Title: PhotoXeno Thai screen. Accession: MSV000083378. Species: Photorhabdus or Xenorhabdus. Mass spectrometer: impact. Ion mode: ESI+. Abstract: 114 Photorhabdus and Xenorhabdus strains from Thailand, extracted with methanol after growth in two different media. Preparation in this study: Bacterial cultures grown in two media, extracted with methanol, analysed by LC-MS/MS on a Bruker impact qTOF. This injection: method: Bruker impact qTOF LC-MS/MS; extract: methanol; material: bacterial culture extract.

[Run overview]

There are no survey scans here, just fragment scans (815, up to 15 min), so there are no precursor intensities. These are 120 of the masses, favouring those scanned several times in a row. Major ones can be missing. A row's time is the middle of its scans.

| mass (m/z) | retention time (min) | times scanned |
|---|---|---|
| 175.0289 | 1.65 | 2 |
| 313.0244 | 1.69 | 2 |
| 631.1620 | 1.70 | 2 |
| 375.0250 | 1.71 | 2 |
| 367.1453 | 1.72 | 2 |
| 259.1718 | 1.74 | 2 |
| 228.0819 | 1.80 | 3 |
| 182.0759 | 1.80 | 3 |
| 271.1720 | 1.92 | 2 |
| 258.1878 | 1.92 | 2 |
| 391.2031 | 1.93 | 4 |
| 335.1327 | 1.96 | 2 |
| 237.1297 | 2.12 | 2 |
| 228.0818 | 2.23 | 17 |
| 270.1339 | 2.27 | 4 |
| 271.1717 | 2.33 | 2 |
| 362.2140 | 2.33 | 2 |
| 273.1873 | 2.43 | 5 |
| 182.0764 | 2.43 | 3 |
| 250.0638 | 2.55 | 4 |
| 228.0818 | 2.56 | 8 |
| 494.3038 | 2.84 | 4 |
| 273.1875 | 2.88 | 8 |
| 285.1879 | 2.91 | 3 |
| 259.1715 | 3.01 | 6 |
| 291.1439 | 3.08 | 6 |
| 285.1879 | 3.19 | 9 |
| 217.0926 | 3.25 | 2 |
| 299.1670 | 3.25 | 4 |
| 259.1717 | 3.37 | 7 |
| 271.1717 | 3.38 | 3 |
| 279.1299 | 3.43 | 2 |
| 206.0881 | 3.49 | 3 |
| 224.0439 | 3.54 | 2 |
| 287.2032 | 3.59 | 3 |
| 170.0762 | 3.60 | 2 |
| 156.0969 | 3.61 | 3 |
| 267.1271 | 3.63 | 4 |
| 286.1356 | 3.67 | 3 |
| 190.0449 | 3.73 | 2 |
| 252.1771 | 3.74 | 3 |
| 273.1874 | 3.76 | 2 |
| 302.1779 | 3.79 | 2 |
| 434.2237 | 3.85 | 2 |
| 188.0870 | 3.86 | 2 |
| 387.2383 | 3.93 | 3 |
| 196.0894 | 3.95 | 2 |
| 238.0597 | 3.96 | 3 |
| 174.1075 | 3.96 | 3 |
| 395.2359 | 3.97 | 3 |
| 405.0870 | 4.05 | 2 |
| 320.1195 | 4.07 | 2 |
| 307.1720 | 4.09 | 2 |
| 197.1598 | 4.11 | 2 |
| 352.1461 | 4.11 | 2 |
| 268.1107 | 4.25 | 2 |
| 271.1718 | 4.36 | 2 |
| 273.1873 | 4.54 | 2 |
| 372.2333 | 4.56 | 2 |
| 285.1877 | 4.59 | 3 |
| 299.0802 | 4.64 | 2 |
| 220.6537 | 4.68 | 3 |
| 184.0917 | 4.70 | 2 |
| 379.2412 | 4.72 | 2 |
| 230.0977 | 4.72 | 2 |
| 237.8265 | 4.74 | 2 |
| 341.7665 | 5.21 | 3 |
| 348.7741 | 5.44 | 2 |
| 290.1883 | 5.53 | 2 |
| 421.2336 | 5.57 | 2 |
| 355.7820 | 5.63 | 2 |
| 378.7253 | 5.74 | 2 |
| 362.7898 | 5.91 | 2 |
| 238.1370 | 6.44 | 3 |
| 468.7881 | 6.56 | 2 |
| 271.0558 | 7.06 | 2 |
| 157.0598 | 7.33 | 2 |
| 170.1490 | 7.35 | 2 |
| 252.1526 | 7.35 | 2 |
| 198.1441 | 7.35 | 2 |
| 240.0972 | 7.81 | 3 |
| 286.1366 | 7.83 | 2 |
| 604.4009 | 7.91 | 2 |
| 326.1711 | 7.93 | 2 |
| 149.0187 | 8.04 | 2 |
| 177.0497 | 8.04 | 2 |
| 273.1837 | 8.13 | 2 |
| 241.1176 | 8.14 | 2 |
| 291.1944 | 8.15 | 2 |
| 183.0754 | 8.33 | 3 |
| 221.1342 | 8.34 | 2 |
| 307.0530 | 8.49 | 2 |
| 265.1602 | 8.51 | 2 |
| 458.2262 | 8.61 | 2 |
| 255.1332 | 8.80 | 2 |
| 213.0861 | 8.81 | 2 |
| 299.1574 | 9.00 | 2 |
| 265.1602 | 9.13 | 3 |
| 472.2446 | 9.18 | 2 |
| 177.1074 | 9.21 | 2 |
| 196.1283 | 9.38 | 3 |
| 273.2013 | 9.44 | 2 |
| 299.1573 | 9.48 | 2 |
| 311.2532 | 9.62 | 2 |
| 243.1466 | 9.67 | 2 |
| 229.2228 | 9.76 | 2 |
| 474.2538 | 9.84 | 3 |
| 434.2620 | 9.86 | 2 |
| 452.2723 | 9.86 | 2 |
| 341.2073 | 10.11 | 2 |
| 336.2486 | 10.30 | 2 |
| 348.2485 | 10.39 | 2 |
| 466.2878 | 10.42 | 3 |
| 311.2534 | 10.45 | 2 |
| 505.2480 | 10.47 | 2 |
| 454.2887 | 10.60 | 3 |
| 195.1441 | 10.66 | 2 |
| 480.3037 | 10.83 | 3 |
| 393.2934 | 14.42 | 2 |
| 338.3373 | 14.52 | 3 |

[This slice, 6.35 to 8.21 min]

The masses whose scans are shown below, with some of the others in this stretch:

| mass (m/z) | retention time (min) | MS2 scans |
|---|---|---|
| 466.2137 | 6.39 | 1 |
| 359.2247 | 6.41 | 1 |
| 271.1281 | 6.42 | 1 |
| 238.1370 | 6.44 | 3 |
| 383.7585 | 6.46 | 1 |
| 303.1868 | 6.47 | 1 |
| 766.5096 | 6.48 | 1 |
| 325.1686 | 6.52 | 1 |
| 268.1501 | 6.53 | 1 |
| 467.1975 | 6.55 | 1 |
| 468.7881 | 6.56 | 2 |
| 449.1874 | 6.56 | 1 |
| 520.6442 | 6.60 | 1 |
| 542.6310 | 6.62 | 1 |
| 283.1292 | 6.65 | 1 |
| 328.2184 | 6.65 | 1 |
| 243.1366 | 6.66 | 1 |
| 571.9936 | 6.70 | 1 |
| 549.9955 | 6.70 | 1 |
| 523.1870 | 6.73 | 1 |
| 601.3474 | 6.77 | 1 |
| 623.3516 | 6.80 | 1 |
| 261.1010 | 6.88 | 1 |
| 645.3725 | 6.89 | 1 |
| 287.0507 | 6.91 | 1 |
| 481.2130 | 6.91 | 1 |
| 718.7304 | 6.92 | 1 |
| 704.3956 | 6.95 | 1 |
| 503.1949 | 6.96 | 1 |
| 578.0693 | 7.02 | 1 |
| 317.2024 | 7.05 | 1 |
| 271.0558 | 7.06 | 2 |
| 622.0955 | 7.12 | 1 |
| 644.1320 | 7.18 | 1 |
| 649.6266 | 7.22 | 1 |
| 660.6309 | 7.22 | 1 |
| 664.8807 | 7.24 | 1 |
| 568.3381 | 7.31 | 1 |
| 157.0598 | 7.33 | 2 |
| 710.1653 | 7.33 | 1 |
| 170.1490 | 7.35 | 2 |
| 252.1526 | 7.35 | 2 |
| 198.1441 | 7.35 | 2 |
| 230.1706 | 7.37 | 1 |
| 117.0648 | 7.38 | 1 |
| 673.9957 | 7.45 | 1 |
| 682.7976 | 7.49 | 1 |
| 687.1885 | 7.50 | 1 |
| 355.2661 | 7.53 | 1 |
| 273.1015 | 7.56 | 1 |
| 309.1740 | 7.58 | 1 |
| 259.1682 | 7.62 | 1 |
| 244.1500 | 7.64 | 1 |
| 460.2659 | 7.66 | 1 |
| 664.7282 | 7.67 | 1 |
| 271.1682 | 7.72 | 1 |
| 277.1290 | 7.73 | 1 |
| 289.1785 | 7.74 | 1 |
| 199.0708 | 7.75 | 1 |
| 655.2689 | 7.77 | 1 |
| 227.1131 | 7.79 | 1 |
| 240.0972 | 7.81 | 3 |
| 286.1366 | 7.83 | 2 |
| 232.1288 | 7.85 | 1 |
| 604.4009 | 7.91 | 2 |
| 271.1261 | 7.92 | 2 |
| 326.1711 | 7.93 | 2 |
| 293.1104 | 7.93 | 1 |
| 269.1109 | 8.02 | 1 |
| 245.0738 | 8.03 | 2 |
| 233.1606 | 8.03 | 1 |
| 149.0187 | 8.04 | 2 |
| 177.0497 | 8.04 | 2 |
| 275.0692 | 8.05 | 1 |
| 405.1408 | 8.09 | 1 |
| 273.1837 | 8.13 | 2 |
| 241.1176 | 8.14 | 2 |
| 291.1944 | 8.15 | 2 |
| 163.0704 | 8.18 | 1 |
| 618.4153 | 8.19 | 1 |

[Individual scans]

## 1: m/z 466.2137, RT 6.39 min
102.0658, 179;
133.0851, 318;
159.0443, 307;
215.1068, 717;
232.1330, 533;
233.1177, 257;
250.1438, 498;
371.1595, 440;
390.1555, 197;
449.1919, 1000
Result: [M+NH4]+ of C22H28N2O8; a weak lead is CC(=O)NC1CC(=O)OC1C(O)C(=O)NC(CC(C)C)C1Cc2cccc(O)c2C(=O)O1 or something close to it. (p = 0.51).
Possible structures (probability): CC(=O)NC1CC(=O)OC1C(O)C(=O)NC(CC(C)C)C1Cc2cccc(O)c2C(=O)O1 as [M+NH4]+ (0.38) | CC(=O)NC(CC(N)=O)C(O)C(O)C(=O)NC(CC(C)C)C1Cc2cccc(O)c2C(=O)O1 as [M+H]+ (0.14) | other (0.48)
Peak assignments: 449.1919 C22H29N2O8+ | 390.1555 C20H24NO7+ | 371.1595 C20H23N2O5+ | 250.1438 C14H20NO3+ | 233.1177 C14H17O3+ | 232.1330 C14H18NO2+ | 215.1068 C14H15O2+ | 159.0443 C10H7O2+ | 133.0851 C6H13O3+ | 102.0658 C3H8N3O+

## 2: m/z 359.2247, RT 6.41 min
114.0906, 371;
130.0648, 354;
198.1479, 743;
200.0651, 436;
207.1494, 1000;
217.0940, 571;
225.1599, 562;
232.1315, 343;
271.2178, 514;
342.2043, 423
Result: By mass alone: 130.0648 C9H8N+. No formula scored well. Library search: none.

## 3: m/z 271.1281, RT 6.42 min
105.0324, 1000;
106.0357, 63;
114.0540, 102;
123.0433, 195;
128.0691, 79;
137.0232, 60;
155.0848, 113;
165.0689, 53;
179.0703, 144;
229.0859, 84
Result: Tentative composition C15H20NaO3+. (p = 0.51).
Peak assignments: 179.0703 C10H11O3+ | 165.0689 C13H9+ | 155.0848 C12H11+ | 137.0232 C7H5O3+ | 123.0433 C7H7O2+ | 105.0324 C7H5O+

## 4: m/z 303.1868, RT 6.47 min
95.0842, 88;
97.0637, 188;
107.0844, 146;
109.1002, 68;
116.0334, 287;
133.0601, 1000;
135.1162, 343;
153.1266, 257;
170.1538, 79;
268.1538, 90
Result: Likely formula C14H26N2O5 ([M+H]+, ion C14H27N2O5+). This scan alone may not settle the call. (p = 0.84).
Peak assignments: 268.1538 C14H22NO4+ | 170.1538 C10H20NO+ | 153.1266 C10H17O+ | 135.1162 C10H15+ | 133.0601 C4H9N2O3+ | 116.0334 C4H6NO3+ | 109.1002 C8H13+ | 107.0844 C8H11+ | 97.0637 C6H9O+ | 95.0842 C7H11+

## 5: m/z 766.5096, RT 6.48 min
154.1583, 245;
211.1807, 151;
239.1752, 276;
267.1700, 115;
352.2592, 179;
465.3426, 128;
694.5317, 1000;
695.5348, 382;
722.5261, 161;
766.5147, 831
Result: Losses from the precursor: CO2 to 722.5261. By mass alone: 154.1583 C10H20N+. No formula scored well. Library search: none.

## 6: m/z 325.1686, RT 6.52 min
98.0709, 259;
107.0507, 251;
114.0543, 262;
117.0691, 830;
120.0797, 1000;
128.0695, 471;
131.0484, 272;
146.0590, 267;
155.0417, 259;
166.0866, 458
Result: Comes out with scan 4, and together they fit one molecule, C14H26N2O5, as [M+H]+ there and [M+Na]+ here. That would make the ion C14H26N2NaO5+.
Possible structures for C14H26N2O5 [M+Na]+ (probability): 3-hydroxydecanoyl asparagine, CCCCCCCC(O)CC(=O)NC(CC(N)=O)C(=O)O (in silico) (0.11) | other (0.89)
Peak assignments: 166.0866 C9H12NO2+ | 155.0417 C4H8N2NaO3+ | 146.0590 C9H8NO+ | 131.0484 C9H7O+ | 128.0695 C6H10NO2+ | 120.0797 C8H10N+ | 117.0691 C9H9+ | 114.0543 C5H8NO2+

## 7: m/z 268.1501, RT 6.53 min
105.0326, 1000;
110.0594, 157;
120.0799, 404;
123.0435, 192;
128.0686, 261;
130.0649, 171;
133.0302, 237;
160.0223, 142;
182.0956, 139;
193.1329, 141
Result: Tentative formulas, best first: C14H22NO4+ 0.08. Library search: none.

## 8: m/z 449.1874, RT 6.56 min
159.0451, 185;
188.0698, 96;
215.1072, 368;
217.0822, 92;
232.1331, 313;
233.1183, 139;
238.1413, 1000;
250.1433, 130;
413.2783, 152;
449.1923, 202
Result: [M+H]+ of C22H28N2O8; a weak lead is CC(=O)NC1CC(=O)OC1C(O)C(=O)NC(CC(C)C)C1Cc2cccc(O)c2C(=O)O1 or something close to it. This scan alone may not settle the call. (p = 0.51).
Possible structures for C22H28N2O8 [M+H]+ (probability): CC(=O)NC1CC(=O)OC1C(O)C(=O)NC(CC(C)C)C1Cc2cccc(O)c2C(=O)O1 (0.34) | other (0.66)
Peak assignments: 449.1923 C22H29N2O8+ precursor | 250.1433 C14H20NO3+ | 238.1413 C13H20NO3+ | 232.1331 C14H18NO2+ | 215.1072 C14H15O2+ | 188.0698 C11H10NO2+

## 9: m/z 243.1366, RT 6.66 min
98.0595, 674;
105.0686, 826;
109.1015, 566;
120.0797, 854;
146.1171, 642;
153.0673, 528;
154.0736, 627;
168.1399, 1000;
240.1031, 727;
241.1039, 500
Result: By mass alone: 109.1015 C8H13+. No formula scored well. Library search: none.

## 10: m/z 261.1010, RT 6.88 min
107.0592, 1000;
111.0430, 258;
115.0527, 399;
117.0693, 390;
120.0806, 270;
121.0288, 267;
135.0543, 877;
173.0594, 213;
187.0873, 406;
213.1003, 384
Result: No formula scored well. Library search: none.

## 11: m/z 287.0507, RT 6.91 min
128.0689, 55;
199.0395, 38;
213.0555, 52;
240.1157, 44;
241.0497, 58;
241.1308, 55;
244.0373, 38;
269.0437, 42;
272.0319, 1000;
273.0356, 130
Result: Tentative composition C15H11O6+. (p = 0.55).
Peak assignments: 269.0437 C15H9O5+ | 241.0497 C14H9O4+ | 213.0555 C13H9O3+

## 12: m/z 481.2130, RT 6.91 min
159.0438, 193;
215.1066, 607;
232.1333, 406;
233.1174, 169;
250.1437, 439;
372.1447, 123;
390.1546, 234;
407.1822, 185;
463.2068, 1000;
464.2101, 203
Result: Losses from the precursor: H2O to 463.2068, C3H9NO2 to 390.1546. No formula scored well. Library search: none.

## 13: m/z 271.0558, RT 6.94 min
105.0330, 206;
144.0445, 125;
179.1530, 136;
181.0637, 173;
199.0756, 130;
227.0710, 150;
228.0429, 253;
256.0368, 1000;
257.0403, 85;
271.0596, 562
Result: Tentative composition C15H11O5+. This scan alone may not settle the call. (p = 0.65).
Peak assignments: 271.0596 C15H11O5+ precursor | 227.0710 C14H11O3+ | 199.0756 C13H11O2+ | 181.0637 C13H9O+ | 105.0330 C7H5O+

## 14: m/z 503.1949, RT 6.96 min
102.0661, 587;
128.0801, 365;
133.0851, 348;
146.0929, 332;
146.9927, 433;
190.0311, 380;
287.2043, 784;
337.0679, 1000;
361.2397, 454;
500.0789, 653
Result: No formula scored well. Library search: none.

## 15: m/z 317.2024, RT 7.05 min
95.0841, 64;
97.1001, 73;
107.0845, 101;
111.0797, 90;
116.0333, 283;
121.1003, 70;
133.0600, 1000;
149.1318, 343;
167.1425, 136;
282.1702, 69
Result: Likely formula C15H28N2O5 ([M+H]+, ion C15H29N2O5+). This ion alone may not settle the call. (p = 0.72).
Peak assignments: 282.1702 C15H24NO4+ | 167.1425 C11H19O+ | 149.1318 C11H17+ | 133.0600 C4H9N2O3+ | 121.1003 C9H13+ | 116.0333 C4H6NO3+ | 111.0797 C7H11O+ | 107.0845 C8H11+ | 97.1001 C7H13+ | 95.0841 C7H11+

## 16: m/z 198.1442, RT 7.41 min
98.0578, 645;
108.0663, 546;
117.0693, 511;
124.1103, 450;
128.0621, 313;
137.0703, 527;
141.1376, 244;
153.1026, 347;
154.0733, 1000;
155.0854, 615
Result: By mass alone: 141.1376 C8H17N2+. No formula scored well. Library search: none.

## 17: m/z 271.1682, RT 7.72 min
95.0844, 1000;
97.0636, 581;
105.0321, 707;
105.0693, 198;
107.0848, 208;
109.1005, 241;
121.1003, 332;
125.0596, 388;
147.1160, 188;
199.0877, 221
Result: Tentative formulas, best first: C18H23O2+ 0.64. If C18H23O2+: peaks explained: 147.1160 C11H15+, 125.0596 C7H9O2+, 121.1003 C9H13+, 109.1005 C8H13+, 107.0848 C8H11+, 105.0693 C8H9+, 105.0321 C7H5O+, 97.0636 C6H9O+, 95.0844 C7H11+. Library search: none.

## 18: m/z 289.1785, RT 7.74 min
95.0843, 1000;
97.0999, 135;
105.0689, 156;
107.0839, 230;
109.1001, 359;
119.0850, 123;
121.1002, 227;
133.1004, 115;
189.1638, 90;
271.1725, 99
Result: Tentative formulas, best first: C18H25O3+ 0.74. If C18H25O3+: fragment formulas: 189.1638 C14H21+, 133.1004 C10H13+, 121.1002 C9H13+, 119.0850 C9H11+, 109.1001 C8H13+, 107.0839 C8H11+, 105.0689 C8H9+, 97.0999 C7H13+, 95.0843 C7H11+. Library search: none.

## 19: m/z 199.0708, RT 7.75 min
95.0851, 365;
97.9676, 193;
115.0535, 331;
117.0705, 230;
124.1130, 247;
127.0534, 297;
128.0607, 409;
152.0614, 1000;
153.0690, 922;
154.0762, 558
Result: No formula scored well. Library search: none.

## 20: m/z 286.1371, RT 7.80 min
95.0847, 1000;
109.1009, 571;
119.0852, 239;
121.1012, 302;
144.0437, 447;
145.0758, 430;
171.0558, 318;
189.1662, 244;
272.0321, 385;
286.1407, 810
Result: Tentative composition C15H21NNaO3+. This ion alone may not settle the call. (p = 0.63).
Peak assignments: 286.1407 C15H21NNaO3+ precursor | 144.0437 C9H6NO+ | 121.1012 C9H13+ | 119.0852 C9H11+ | 109.1009 C8H13+ | 95.0847 C7H11+

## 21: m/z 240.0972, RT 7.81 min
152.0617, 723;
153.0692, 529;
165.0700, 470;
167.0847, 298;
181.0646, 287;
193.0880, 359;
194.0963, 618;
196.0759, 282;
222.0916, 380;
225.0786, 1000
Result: Tentative composition C15H14NO2+. (p = 0.73).
Peak assignments: 222.0916 C15H12NO+ | 196.0759 C13H10NO+ | 194.0963 C14H12N+ | 181.0646 C13H9O+ | 167.0847 C13H11+ | 165.0700 C13H9+ | 153.0692 C12H9+

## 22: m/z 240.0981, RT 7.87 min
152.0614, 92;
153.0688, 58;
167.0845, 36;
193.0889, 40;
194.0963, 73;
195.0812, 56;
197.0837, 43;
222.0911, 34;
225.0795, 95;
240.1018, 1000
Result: Tentative composition C15H14NO2+. (p = 0.73).
Peak assignments: 240.1018 C15H14NO2+ precursor | 222.0911 C15H12NO+ | 195.0812 C14H11O+ | 194.0963 C14H12N+ | 167.0845 C13H11+ | 153.0688 C12H9+

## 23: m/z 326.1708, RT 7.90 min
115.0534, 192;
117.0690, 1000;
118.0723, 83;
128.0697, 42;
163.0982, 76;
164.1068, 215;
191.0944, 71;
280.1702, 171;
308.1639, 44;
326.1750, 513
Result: Tentative composition C20H24NO3+. (p = 0.55).
Peak assignments: 326.1750 C20H24NO3+ precursor | 308.1639 C20H22NO2+ | 280.1702 C19H22NO+ | 164.1068 C10H14NO+ | 128.0697 C6H10NO2+ | 117.0690 C9H9+ | 115.0534 C9H7+

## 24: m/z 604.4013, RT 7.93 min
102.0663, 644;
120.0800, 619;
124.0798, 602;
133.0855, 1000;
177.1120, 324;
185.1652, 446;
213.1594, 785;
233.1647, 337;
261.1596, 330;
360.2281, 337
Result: Likely formula C32H53N5O6 ([M+H]+, ion C32H54N5O6+). (p = 0.98).
Peak assignments: 360.2281 C20H30N3O3+ | 233.1647 C14H21N2O+ | 213.1594 C11H21N2O2+ | 185.1652 C10H21N2O+ | 120.0800 C8H10N+ | 102.0663 C3H8N3O+

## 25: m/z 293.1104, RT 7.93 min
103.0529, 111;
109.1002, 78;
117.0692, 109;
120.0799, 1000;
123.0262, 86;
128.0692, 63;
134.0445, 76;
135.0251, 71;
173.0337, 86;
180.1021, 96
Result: Tentative composition C14H17N2O5+. (p = 0.57). Class: Carboxylic acids and derivatives.
Peak assignments: 180.1021 C10H14NO2+ | 173.0337 C9H5N2O2+ | 134.0445 C4H8NO4+ | 128.0692 C6H10NO2+ | 123.0262 C3H7O5+ | 120.0799 C8H10N+ | 117.0692 C9H9+ | 109.1002 C8H13+ | 103.0529 C8H7+

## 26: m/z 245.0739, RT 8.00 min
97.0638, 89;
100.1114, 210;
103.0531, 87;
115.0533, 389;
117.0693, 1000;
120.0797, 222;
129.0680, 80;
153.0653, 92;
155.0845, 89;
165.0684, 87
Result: Tentative formulas, best first: C10H11F2N2O3+ 0.14. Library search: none.

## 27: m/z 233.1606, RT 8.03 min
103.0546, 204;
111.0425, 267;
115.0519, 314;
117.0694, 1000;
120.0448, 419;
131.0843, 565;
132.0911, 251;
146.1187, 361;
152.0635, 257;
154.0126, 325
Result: Tentative formulas, best first: C14H21N2O+ 0.11. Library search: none.

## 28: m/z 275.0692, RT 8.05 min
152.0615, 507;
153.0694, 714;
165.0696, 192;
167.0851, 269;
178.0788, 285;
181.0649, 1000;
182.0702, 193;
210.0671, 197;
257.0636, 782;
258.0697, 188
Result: Tentative formulas, best first: C15H15O3S+ 0.26. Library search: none.

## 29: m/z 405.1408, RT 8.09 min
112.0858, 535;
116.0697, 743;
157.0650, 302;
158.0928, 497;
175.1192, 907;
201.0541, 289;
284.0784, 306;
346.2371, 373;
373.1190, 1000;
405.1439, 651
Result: By mass alone: 116.0697 C5H10NO2+. No formula scored well. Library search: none.

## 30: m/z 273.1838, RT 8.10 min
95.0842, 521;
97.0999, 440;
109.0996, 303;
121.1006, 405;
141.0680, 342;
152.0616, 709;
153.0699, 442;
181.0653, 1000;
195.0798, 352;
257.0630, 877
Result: Tentative composition C18H25O2+. This ion alone may not settle the call. Some main peaks are unassigned, so the spectrum may be mixed.

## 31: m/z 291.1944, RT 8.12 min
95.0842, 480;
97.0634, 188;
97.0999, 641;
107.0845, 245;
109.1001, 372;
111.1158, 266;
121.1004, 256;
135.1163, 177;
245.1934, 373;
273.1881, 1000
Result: Likely formula C18H26O3 ([M+H]+, ion C18H27O3+). (p = 0.73).
Peak assignments: 135.1163 C10H15+ | 121.1004 C9H13+ | 111.1158 C8H15+ | 109.1001 C8H13+ | 107.0845 C8H11+ | 97.0999 C7H13+ | 97.0634 C6H9O+ | 95.0842 C7H11+

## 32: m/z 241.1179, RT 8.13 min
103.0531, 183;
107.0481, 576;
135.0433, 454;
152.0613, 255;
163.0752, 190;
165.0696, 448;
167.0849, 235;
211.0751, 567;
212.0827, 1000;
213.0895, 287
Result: Tentative composition C16H17O2+. May be an in-source fragment. (p = 0.64).
Peak assignments: 213.0895 C14H13O2+ | 211.0751 C14H11O2+ | 167.0849 C13H11+ | 165.0696 C13H9+ | 163.0752 C10H11O2+ | 135.0433 C8H7O2+ | 107.0481 C7H7O+ | 103.0531 C8H7+

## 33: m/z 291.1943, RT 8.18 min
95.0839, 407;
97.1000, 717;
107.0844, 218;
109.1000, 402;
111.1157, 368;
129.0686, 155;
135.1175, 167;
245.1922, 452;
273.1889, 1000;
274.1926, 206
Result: Tentative composition C18H27O3+. (p = 0.84).
Peak assignments: 135.1175 C10H15+ | 129.0686 C10H9+ | 111.1157 C8H15+ | 109.1000 C8H13+ | 107.0844 C8H11+ | 97.1000 C7H13+ | 95.0839 C7H11+

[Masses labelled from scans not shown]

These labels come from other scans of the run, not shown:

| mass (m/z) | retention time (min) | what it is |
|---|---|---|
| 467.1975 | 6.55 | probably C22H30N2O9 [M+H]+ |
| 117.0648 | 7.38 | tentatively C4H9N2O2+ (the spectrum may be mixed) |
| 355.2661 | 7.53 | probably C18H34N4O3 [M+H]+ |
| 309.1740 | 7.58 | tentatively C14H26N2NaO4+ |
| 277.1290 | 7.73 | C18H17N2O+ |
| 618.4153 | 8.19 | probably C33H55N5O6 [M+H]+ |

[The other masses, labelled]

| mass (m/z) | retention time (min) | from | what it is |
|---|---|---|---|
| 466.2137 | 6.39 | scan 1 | tentatively CC(=O)NC1CC(=O)OC1C(O)C(=O)NC(CC(C)C)C1Cc2cccc(O)c2C(=O)O1 or an isomer, C22H28N2O8 [M+NH4]+ |
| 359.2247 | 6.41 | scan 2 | no label |
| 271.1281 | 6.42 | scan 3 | tentatively C15H20NaO3+ |
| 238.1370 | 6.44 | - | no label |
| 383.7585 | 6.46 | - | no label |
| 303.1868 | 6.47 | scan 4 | probably C14H26N2O5 [M+H]+ |
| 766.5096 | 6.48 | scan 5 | no label |
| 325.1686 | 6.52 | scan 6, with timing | probably [M+Na]+ of the molecule that gives 303.1868 (C14H26N2O5) |
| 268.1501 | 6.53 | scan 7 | no label |
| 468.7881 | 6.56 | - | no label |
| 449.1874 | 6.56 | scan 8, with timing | tentatively CC(=O)NC1CC(=O)OC1C(O)C(=O)NC(CC(C)C)C1Cc2cccc(O)c2C(=O)O1 or an isomer, C22H28N2O8 [M+H]+, though it may just be [M+H-H2O]+ of the molecule that gives 467.1975 (C22H30N2O9) |
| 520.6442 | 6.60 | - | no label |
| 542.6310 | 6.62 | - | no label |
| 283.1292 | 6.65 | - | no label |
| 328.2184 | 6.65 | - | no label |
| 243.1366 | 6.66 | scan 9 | no label |
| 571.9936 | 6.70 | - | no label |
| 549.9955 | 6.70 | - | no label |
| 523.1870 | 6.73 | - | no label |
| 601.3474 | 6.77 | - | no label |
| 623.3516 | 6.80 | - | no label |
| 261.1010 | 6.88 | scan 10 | no label |
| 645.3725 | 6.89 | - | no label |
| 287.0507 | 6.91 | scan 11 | tentatively C15H11O6+ |
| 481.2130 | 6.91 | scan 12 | no label |
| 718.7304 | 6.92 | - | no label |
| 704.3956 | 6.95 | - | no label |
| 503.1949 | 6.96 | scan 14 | no label |
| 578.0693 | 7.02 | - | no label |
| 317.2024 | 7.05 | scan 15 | probably C15H28N2O5 [M+H]+ |
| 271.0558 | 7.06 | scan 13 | tentatively C15H11O5+ |
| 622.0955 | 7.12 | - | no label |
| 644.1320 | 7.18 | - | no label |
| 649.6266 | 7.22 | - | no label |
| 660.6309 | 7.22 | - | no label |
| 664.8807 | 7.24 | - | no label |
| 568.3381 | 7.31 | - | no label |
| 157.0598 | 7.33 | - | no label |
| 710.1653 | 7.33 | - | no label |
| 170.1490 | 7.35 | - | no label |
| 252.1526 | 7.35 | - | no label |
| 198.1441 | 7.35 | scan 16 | no label |
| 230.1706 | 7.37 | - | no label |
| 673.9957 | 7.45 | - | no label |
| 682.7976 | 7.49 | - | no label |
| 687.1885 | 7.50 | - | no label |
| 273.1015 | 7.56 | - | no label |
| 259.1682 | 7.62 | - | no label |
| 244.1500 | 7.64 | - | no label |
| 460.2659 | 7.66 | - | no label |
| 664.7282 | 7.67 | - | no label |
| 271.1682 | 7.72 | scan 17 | no label |
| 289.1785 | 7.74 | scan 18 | no label |
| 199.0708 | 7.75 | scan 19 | no label |
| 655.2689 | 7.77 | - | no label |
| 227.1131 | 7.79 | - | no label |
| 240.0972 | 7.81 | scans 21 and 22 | tentatively C15H14NO2+ |
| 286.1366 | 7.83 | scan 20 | tentatively C15H21NNaO3+ |
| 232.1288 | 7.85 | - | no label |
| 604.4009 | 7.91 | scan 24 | probably C32H53N5O6 [M+H]+ |
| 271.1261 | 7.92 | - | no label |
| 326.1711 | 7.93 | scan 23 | tentatively C20H24NO3+ |
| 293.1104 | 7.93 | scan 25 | tentatively C14H17N2O5+ |
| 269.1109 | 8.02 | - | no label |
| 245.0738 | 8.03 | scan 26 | no label |
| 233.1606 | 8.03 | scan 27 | no label |
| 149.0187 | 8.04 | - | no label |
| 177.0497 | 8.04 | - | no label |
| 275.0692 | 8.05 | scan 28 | no label |
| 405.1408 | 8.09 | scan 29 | no label |
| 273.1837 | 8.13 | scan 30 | tentatively C18H25O2+ (the spectrum may be mixed) |
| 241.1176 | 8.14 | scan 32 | tentatively C16H17O2+ |
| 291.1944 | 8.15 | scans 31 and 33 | probably C18H26O3 [M+H]+ |
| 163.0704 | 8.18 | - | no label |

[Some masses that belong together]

- At 6.47 min, 2 masses probably come from one molecule, C14H26N2O5: 303.1868 [M+H]+ and 325.1686 [M+Na]+.